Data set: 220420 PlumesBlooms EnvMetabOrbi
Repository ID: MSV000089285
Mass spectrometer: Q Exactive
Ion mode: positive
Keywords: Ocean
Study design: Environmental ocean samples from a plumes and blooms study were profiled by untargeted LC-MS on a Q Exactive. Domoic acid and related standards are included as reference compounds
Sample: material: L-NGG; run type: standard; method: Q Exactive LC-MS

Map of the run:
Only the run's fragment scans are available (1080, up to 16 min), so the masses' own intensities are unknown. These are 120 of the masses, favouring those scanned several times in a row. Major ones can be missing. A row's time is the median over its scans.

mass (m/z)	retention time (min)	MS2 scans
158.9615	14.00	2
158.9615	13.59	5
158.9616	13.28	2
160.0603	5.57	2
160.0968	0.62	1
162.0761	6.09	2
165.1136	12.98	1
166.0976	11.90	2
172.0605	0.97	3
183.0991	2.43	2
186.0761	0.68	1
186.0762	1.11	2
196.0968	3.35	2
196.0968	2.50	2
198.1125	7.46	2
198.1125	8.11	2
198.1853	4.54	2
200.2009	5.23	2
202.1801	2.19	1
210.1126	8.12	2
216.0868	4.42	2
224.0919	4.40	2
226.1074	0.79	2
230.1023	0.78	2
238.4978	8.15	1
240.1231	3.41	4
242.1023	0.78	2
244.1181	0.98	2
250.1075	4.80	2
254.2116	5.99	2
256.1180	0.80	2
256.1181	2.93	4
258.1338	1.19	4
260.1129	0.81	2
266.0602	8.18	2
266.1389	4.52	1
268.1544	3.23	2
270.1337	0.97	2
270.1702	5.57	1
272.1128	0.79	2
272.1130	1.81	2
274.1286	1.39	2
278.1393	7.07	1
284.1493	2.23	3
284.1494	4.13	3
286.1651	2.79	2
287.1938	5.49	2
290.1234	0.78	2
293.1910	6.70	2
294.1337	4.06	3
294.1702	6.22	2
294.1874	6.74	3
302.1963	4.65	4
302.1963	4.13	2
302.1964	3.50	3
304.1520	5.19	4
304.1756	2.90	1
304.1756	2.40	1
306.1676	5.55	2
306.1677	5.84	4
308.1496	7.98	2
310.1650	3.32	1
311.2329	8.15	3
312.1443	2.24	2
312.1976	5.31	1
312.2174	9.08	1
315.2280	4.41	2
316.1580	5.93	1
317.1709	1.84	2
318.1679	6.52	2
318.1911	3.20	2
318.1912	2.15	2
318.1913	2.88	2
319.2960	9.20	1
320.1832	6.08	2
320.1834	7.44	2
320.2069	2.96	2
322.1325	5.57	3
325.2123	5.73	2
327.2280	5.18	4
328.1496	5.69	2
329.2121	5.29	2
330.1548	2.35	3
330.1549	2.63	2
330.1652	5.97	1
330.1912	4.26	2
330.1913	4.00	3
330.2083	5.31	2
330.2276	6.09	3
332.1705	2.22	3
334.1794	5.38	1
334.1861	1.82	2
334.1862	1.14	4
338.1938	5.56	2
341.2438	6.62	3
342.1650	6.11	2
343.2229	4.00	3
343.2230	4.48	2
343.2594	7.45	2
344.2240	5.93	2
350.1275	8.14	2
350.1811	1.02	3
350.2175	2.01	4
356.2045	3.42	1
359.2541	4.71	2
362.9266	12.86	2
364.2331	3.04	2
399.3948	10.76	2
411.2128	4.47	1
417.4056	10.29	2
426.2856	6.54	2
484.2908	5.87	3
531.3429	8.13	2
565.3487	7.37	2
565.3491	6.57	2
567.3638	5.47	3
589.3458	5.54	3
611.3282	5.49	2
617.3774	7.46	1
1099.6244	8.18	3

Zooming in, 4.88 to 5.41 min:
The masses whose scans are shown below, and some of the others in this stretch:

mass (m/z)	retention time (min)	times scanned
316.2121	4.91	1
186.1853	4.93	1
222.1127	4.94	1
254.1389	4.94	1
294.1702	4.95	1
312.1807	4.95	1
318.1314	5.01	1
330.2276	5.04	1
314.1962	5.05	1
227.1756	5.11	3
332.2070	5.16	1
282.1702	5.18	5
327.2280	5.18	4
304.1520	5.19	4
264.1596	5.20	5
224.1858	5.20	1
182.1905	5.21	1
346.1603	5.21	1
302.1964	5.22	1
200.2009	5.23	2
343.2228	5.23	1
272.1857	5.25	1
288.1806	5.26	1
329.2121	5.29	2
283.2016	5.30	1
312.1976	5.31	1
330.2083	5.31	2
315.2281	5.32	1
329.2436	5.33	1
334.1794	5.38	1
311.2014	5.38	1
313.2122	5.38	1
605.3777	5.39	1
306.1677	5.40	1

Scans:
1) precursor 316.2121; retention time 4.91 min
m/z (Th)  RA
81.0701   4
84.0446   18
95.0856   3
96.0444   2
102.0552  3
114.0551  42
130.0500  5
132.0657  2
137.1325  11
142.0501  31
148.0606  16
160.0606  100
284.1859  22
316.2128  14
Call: Likely formula C16H29NO5 ([M+H]+, ion C16H30NO5+). Confidence 0.96. Class: Carboxylic acids and derivatives.
Fragment ions: 84.0446: C4H6NO+ | 114.0551: C5H8NO2+ | 137.1325: C10H17+ | 148.0606: C5H10NO4+ | 160.0606: C6H10NO4+ | 284.1859: C15H26NO4+ (CH4O lost) | 316.2128: C16H30NO5+ precursor

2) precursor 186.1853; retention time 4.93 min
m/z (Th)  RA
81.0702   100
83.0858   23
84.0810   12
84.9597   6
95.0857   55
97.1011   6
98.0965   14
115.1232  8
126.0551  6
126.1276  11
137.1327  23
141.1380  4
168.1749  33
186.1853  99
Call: Likely formula C11H23NO ([M+H]+, ion C11H24NO+). Confidence 0.80.
Fragment ions: 81.0702: C6H9+ | 83.0858: C6H11+ | 84.0810: C5H10N+ | 95.0857: C7H11+ | 97.1011: C7H13+ (C4H11NO lost) | 98.0965: C6H12N+ (C5H12O lost) | 126.1276: C8H16N+ (C3H8O lost) | 137.1327: C10H17+ | 168.1749: C11H22N+ (H2O lost) | 186.1853: C11H24NO+ precursor

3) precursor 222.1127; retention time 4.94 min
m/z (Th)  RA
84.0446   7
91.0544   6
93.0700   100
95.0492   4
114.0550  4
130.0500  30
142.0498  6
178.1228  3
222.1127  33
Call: Composition C12H16NO3+; not identified further. Confidence 1.00.
Fragment ions: 84.0446: C4H6NO+ | 91.0544: C7H7+ | 93.0700: C7H9+ | 222.1127: C12H16NO3+ precursor

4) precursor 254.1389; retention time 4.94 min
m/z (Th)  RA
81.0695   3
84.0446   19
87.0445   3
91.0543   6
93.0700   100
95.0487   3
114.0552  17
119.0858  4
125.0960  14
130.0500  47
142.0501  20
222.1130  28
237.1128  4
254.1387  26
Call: Composition C13H20NO4+; not identified further. Confidence 0.95.
Fragment ions: 84.0446: C4H6NO+ | 91.0543: C7H7+ | 93.0700: C7H9+ | 114.0552: C5H8NO2+ | 125.0960: C8H13O+ | 222.1130: C12H16NO3+ (CH4O lost) | 254.1387: C13H20NO4+ precursor

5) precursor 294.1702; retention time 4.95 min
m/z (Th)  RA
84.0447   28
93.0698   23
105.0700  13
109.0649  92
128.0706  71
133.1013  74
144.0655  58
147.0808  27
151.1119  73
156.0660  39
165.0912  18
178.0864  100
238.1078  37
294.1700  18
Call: Composition C16H24NO4+; not identified further. Confidence 1.00.
Fragment ions: 84.0447: C4H6NO+ | 93.0698: C7H9+ | 105.0700: C8H9+ | 109.0649: C7H9O+ | 128.0706: C6H10NO2+ | 133.1013: C10H13+ | 144.0655: C6H10NO3+ | 147.0808: C10H11O+ | 151.1119: C10H15O+ | 156.0660: C7H10NO3+ | 165.0912: C10H13O2+ | 178.0864: C10H12NO2+ | 238.1078: C12H16NO4+ (C4H8 lost) | 294.1700: C16H24NO4+ precursor

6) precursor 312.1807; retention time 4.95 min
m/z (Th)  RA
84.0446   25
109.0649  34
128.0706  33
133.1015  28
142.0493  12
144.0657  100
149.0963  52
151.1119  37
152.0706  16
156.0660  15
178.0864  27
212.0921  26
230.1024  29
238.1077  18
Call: Composition C16H26NO5+; not identified further. Confidence 1.00.
Fragment ions: 84.0446: C4H6NO+ | 109.0649: C7H9O+ | 128.0706: C6H10NO2+ | 133.1015: C10H13+ | 144.0657: C6H10NO3+ | 149.0963: C10H13O+ | 151.1119: C10H15O+ | 152.0706: C8H10NO2+ | 156.0660: C7H10NO3+ | 178.0864: C10H12NO2+ | 212.0921: C10H14NO4+ | 230.1024: C10H16NO5+ (C6H10 lost) | 238.1077: C12H16NO4+ (C4H10O lost)

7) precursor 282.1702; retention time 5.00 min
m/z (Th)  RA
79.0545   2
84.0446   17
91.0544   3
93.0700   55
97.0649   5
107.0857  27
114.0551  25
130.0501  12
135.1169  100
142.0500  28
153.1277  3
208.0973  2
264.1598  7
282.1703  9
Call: Composition C15H24NO4+; not identified further. Confidence 1.00.
Fragment ions: 84.0446: C4H6NO+ | 93.0700: C7H9+ | 97.0649: C6H9O+ | 107.0857: C8H11+ | 114.0551: C5H8NO2+ | 135.1169: C10H15+ | 264.1598: C15H22NO3+ (H2O lost) | 282.1703: C15H24NO4+ precursor

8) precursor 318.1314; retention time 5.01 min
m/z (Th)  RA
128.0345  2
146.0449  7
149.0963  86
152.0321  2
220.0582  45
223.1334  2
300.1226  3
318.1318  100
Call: Best ion formula, uncertain: C15H21NNaO5+. Confidence 0.84.
Fragment ions: 146.0449: C5H8NO4+ | 149.0963: C10H13O+ | 220.0582: C9H11NNaO4+ (C6H10O lost) | 318.1318: C15H21NNaO5+ precursor

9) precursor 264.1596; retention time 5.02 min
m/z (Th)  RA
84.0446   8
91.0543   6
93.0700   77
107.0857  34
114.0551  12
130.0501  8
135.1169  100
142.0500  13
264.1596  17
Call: Composition C15H22NO3+; not identified further. Confidence 1.00.
Fragment ions: 84.0446: C4H6NO+ | 91.0543: C7H7+ | 93.0700: C7H9+ | 107.0857: C8H11+ | 114.0551: C5H8NO2+ | 135.1169: C10H15+ | 264.1596: C15H22NO3+ precursor

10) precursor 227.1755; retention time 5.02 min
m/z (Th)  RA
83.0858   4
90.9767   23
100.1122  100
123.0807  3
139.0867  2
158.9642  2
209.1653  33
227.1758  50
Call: Composition C12H23N2O2+; not identified further. Confidence 1.00.
Fragment ions: 100.1122: C6H14N+ | 209.1653: C12H21N2O+ (H2O lost) | 227.1758: C12H23N2O2+ precursor

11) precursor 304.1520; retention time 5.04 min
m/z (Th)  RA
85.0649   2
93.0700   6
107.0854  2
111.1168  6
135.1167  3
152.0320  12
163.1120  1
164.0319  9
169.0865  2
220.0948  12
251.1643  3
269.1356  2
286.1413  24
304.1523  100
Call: Likely formula C15H23NO4 ([M+Na]+, ion C15H23NNaO4+). Another ion of the same compound would help confirm this. Confidence 0.71.
Fragment ions: 85.0649: C5H9O+ | 93.0700: C7H9+ | 107.0854: C8H11+ | 111.1168: C8H15+ | 135.1167: C10H15+ | 152.0320: C5H7NNaO3+ | 163.1120: C11H15O+ | 164.0319: C6H7NNaO3+ | 169.0865: C9H13O3+ | 220.0948: C10H15NNaO3+ (C5H8O lost) | 251.1643: C15H23O3+ (NNaO lost) | 286.1413: C15H21NNaO3+ (H2O lost) | 304.1523: C15H23NNaO4+ precursor

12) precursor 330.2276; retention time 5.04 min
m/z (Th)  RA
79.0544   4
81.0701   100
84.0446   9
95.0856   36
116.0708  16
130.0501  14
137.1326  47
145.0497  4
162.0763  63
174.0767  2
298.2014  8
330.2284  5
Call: Likely formula C17H31NO5 ([M+H]+, ion C17H32NO5+). Confidence 0.74.
Fragment ions: 81.0701: C6H9+ | 84.0446: C4H6NO+ | 95.0856: C7H11+ | 116.0708: C5H10NO2+ | 137.1326: C10H17+ | 162.0763: C6H12NO4+ | 298.2014: C16H28NO4+ (CH4O lost) | 330.2284: C17H32NO5+ precursor

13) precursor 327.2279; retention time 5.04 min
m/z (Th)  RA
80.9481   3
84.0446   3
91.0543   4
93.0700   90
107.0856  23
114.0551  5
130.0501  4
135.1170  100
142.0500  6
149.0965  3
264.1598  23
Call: Composition C17H31N2O4+; not identified further. Confidence 0.99.
Fragment ions: 93.0700: C7H9+ | 107.0856: C8H11+ | 114.0551: C5H8NO2+ | 135.1170: C10H15+ | 264.1598: C15H22NO3+

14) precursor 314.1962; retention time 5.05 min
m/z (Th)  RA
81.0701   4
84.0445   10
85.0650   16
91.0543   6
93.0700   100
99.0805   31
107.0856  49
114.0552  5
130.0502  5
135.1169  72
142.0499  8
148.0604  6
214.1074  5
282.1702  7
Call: Likely formula C16H27NO5 ([M+H]+, ion C16H28NO5+). Confidence 0.90.
Fragment ions: 84.0445: C4H6NO+ | 85.0650: C5H9O+ | 91.0543: C7H7+ | 93.0700: C7H9+ | 99.0805: C6H11O+ | 107.0856: C8H11+ | 114.0552: C5H8NO2+ | 135.1169: C10H15+ | 148.0604: C5H10NO4+ | 214.1074: C10H16NO4+ | 282.1702: C15H24NO4+ (CH4O lost)

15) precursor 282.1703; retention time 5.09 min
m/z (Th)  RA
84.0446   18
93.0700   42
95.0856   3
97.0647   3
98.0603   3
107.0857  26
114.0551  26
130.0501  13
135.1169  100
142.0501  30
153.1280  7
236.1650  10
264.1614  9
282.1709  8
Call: Composition C15H24NO4+; not identified further. Confidence 1.00.
Fragment ions: 84.0446: C4H6NO+ | 93.0700: C7H9+ | 107.0857: C8H11+ | 114.0551: C5H8NO2+ | 135.1169: C10H15+ | 153.1280: C10H17O+ | 236.1650: C14H22NO2+ (CH2O2 lost) | 282.1709: C15H24NO4+ precursor

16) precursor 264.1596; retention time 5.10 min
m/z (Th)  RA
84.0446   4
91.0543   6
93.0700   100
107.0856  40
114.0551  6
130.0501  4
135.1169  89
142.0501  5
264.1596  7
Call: Composition C15H22NO3+; not identified further. Confidence 1.00.
Fragment ions: 91.0543: C7H7+ | 93.0700: C7H9+ | 107.0856: C8H11+ | 114.0551: C5H8NO2+ | 135.1169: C10H15+ | 264.1596: C15H22NO3+ precursor

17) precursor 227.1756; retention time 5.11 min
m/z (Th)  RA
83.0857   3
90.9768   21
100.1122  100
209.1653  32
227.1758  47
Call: Composition C12H23N2O2+; not identified further. Confidence 1.00.
Fragment ions: 100.1122: C6H14N+ | 209.1653: C12H21N2O+ (H2O lost) | 227.1758: C12H23N2O2+ precursor

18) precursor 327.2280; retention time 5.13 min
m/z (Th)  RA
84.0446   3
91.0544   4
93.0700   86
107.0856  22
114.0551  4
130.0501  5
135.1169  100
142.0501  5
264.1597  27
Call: Likely formula C17H27NO4 ([M+NH4]+, ion C17H31N2O4+). Confidence 0.73.
Fragment ions: 91.0544: C7H7+ | 93.0700: C7H9+ | 107.0856: C8H11+ | 135.1169: C10H15+ | 264.1597: C15H22NO3+

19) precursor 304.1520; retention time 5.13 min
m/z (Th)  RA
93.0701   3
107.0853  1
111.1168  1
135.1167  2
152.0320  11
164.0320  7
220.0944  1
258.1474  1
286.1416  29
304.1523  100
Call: Likely formula C15H23NO4 ([M+Na]+, ion C15H23NNaO4+). Another ion of the same compound would help confirm this. Confidence 0.71.
Fragment ions: 93.0701: C7H9+ | 135.1167: C10H15+ | 152.0320: C5H7NNaO3+ | 164.0320: C6H7NNaO3+ | 220.0944: C10H15NNaO3+ (C5H8O lost) | 286.1416: C15H21NNaO3+ (H2O lost) | 304.1523: C15H23NNaO4+ precursor

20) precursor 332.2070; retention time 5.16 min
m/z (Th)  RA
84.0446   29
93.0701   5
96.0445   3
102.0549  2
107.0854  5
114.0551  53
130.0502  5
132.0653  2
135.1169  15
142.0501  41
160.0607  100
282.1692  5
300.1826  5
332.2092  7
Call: Likely formula C16H29NO6 ([M+H]+, ion C16H30NO6+). Confidence 0.98. Class: Carboxylic acids and derivatives.
Fragment ions: 84.0446: C4H6NO+ | 93.0701: C7H9+ | 107.0854: C8H11+ | 114.0551: C5H8NO2+ | 135.1169: C10H15+ | 160.0607: C6H10NO4+ | 332.2092: C16H30NO6+ precursor

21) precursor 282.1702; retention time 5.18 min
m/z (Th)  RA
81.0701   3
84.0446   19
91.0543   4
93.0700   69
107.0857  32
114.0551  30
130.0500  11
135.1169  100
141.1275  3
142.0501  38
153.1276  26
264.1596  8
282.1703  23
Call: Composition C15H24NO4+; not identified further. Confidence 1.00.
Fragment ions: 84.0446: C4H6NO+ | 91.0543: C7H7+ | 93.0700: C7H9+ | 107.0857: C8H11+ | 114.0551: C5H8NO2+ | 135.1169: C10H15+ | 153.1276: C10H17O+ | 264.1596: C15H22NO3+ (H2O lost) | 282.1703: C15H24NO4+ precursor

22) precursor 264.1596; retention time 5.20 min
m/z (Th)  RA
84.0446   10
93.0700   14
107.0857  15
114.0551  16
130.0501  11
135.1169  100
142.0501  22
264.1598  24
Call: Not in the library, but it fragments like a known compound (CC1=C(CN2CCCC2C(=O)O)C(C)(C)CC=C1) offset by +13.9793 = +O -H2. Likely C15H21NO3, observed as [M+H]+. Reads as CH2 oxidized to a carbonyl. Treat the relationship as a lead only.
Fragment ions: 84.0446: C4H6NO+ | 93.0700: C7H9+ | 107.0857: C8H11+ | 114.0551: C5H8NO2+ | 135.1169: C10H15+ | 264.1598: C15H22NO3+ precursor

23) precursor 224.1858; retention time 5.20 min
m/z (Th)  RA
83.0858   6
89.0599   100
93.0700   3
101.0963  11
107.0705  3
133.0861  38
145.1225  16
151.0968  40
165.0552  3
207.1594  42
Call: [M+NH4]+ of C10H22O4: Triethylene glycol monobutyl ether, CCCCOCCOCCOCCO. Confidence 0.96. Class: Organooxygen compounds.
Candidates for C10H22O4 [M+NH4]+, with the chance of each: Triethylene glycol monobutyl ether, CCCCOCCOCCOCCO, p=96% | something else, p=4%
Fragment ions: 83.0858: C6H11+ | 89.0599: C4H9O2+ from *CCOCCO | 101.0963: C6H13O+ from *CCOCCCC | 145.1225: C8H17O2+ from *CCOCCOCCCC | 151.0968: C6H15O4+ from *OCCOCCOCCO | 207.1594: C10H23O4+ (NH3 lost)

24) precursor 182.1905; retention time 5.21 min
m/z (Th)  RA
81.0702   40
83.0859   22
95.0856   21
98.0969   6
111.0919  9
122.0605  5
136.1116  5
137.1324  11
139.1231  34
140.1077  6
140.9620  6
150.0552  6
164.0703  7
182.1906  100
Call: Composition C12H24N+; not identified further. Confidence 0.98.
Fragment ions: 81.0702: C6H9+ | 83.0859: C6H11+ (C6H13N lost) | 95.0856: C7H11+ (C5H13N lost) | 98.0969: C6H12N+ (C6H12 lost) | 137.1324: C10H17+ (C2H7N lost) | 182.1906: C12H24N+ precursor

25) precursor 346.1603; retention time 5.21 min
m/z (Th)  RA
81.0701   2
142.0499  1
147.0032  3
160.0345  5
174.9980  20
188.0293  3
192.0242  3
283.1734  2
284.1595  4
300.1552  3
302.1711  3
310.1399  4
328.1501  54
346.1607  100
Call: Formula candidates: C16H29NO3PS+ 0.60. If right, neutral C16H28NO3PS, [M+H]+. Neutral losses: H2O to 328.1501.

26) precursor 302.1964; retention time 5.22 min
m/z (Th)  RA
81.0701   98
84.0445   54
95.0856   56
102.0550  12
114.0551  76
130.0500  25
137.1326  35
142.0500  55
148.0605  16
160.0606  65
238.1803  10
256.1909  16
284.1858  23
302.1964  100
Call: Likely formula C15H27NO5 ([M+H]+, ion C15H28NO5+). Confidence 0.99.
Candidates for C15H27NO5 [M+H]+, with the chance of each: CC(C)=CCCC(C)(O)CCNC(CCC(=O)O)C(=O)O (in silico), p=11% | something else, p=89%
Fragment ions: 81.0701: C6H9+ | 84.0445: C4H6NO+ | 95.0856: C7H11+ | 102.0550: C4H8NO2+ | 114.0551: C5H8NO2+ | 137.1326: C10H17+ | 148.0605: C5H10NO4+ | 160.0606: C6H10NO4+ | 238.1803: C14H24NO2+ (CH2O2 + H2O lost) | 256.1909: C14H26NO3+ (CH2O2 lost) | 284.1858: C15H26NO4+ (H2O lost) | 302.1964: C15H28NO5+ precursor

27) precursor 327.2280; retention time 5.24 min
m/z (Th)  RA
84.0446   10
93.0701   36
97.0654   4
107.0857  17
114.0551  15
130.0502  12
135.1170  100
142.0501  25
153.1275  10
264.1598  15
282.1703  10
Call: Composition C17H31N2O4+; not identified further. Confidence 0.99.
Fragment ions: 84.0446: C4H6NO+ | 93.0701: C7H9+ | 107.0857: C8H11+ | 114.0551: C5H8NO2+ | 135.1170: C10H15+ | 153.1275: C10H17O+ | 264.1598: C15H22NO3+ | 282.1703: C15H24NO4+ (C2H7N lost)

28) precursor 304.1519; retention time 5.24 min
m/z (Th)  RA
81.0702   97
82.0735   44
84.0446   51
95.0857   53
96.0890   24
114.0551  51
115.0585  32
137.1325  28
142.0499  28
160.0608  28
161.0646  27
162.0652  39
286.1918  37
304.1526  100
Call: Best ion formula, uncertain: C15H23NNaO4+. Confidence 0.57.
Fragment ions: 81.0702: C6H9+ | 84.0446: C4H6NO+ | 95.0857: C7H11+ | 114.0551: C5H8NO2+ | 137.1325: C10H17+ | 160.0608: C6H10NO4+ | 304.1526: C15H23NNaO4+ precursor

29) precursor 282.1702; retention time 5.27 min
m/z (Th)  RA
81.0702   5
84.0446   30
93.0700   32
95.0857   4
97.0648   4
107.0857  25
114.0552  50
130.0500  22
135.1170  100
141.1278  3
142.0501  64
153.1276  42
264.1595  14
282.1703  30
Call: Composition C15H24NO4+; not identified further. Confidence 1.00.
Fragment ions: 81.0702: C6H9+ | 84.0446: C4H6NO+ | 93.0700: C7H9+ | 95.0857: C7H11+ | 107.0857: C8H11+ | 114.0552: C5H8NO2+ | 135.1170: C10H15+ | 153.1276: C10H17O+ | 264.1595: C15H22NO3+ (H2O lost) | 282.1703: C15H24NO4+ precursor

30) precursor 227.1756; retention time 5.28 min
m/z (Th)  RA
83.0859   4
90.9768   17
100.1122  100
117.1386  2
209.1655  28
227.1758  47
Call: Composition C12H23N2O2+; not identified further. Confidence 1.00.
Fragment ions: 83.0859: C6H11+ | 100.1122: C6H14N+ | 209.1655: C12H21N2O+ (H2O lost) | 227.1758: C12H23N2O2+ precursor

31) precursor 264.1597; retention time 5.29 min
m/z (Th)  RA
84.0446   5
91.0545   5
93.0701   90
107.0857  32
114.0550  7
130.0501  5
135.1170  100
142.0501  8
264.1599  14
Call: Composition C15H22NO3+; not identified further. Confidence 1.00.
Fragment ions: 84.0446: C4H6NO+ | 91.0545: C7H7+ | 93.0701: C7H9+ | 107.0857: C8H11+ | 114.0550: C5H8NO2+ | 135.1170: C10H15+ | 264.1599: C15H22NO3+ precursor

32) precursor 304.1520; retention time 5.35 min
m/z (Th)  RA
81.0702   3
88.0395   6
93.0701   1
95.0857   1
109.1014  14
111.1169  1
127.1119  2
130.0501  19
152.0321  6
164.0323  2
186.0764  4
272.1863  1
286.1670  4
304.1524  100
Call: Best ion formula, uncertain: C15H23NNaO4+. Confidence 0.54.
Fragment ions: 81.0702: C6H9+ | 88.0395: C3H6NO2+ | 93.0701: C7H9+ | 95.0857: C7H11+ | 109.1014: C8H13+ | 111.1169: C8H15+ | 127.1119: C8H15O+ | 152.0321: C5H7NNaO3+ | 164.0323: C6H7NNaO3+ | 186.0764: C8H12NO4+ | 304.1524: C15H23NNaO4+ precursor

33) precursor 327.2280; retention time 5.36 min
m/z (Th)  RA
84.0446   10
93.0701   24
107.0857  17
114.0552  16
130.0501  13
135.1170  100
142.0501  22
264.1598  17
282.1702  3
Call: Composition C17H31N2O4+; not identified further. Confidence 0.99.
Fragment ions: 84.0446: C4H6NO+ | 93.0701: C7H9+ | 107.0857: C8H11+ | 114.0552: C5H8NO2+ | 135.1170: C10H15+ | 264.1598: C15H22NO3+

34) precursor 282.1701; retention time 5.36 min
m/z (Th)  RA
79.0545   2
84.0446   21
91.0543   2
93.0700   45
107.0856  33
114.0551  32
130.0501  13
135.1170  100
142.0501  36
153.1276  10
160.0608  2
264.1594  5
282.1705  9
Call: Composition C15H24NO4+; not identified further. Confidence 1.00.
Fragment ions: 84.0446: C4H6NO+ | 93.0700: C7H9+ | 107.0856: C8H11+ | 114.0551: C5H8NO2+ | 135.1170: C10H15+ | 153.1276: C10H17O+ | 264.1594: C15H22NO3+ (H2O lost) | 282.1705: C15H24NO4+ precursor

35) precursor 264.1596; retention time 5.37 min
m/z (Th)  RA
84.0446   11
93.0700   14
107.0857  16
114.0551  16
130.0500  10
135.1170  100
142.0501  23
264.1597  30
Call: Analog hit: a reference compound | CC1=C(CN2CCCC2C(=O)O)C(C)(C)CC=C1 | [M+H]+ | delta +13.9793 | +O -H2. Likely C15H21NO3, observed as [M+H]+. Reads as CH2 oxidized to a carbonyl. Treat the relationship as a lead only.
Fragment ions: 84.0446: C4H6NO+ | 93.0700: C7H9+ | 107.0857: C8H11+ | 114.0551: C5H8NO2+ | 135.1170: C10H15+ | 264.1597: C15H22NO3+ precursor

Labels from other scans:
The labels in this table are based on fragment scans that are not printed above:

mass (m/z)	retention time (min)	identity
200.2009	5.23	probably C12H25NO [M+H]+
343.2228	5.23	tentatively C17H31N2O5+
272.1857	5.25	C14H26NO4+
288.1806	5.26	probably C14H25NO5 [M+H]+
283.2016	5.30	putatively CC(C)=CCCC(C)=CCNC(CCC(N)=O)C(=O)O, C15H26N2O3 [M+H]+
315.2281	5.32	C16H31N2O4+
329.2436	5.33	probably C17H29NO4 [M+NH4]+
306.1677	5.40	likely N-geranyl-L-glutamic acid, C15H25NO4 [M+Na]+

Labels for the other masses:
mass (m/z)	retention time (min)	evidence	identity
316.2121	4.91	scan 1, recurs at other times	probably C16H29NO5 [M+H]+ (perhaps background, or a peak's tail)
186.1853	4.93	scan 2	probably C11H23NO [M+H]+
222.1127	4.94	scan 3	C12H16NO3+
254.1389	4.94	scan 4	C13H20NO4+
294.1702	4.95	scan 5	C16H24NO4+
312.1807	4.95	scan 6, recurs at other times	C16H26NO5+ (perhaps background, or a peak's tail)
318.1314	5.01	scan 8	tentatively C15H21NNaO5+
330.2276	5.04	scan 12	probably C17H31NO5 [M+H]+
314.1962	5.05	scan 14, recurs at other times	probably C16H27NO5 [M+H]+ (perhaps background, or a peak's tail)
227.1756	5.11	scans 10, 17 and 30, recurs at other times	C12H23N2O2+ (perhaps background, or a peak's tail)
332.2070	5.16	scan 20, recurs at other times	probably C16H29NO6 [M+H]+ (perhaps background, or a peak's tail)
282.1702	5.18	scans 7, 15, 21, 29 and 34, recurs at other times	C15H24NO4+ (perhaps background, or a peak's tail)
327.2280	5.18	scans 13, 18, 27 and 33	probably C17H27NO4 [M+NH4]+
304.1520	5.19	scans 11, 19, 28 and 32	probably C15H23NO4 [M+Na]+
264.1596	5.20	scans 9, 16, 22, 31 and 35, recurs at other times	probably C15H21NO3 [M+H]+ (perhaps background, or a peak's tail)
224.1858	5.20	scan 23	Triethylene glycol monobutyl ether, C10H22O4 [M+NH4]+, usually a lab contaminant
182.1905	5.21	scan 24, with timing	probably [M+H-H2O]+ of the molecule that gives 200.2009 (C12H25NO)
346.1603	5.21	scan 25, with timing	probably [M+2Na-H]+ of the molecule that gives 302.1964 (C15H27NO5)
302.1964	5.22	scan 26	probably C15H27NO5 [M+H]+
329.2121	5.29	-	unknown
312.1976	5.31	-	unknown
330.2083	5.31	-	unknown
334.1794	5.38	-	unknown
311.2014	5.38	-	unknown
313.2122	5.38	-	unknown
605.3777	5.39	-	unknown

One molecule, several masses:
- At 5.22 min, 2 masses probably come from one molecule, C15H27NO5: 302.1964 [M+H]+ and 346.1603 [M+2Na-H]+.
- At 5.23 min, 2 masses probably come from one molecule, C12H25NO: 200.2009 [M+H]+ and 182.1905 [M+H-H2O]+.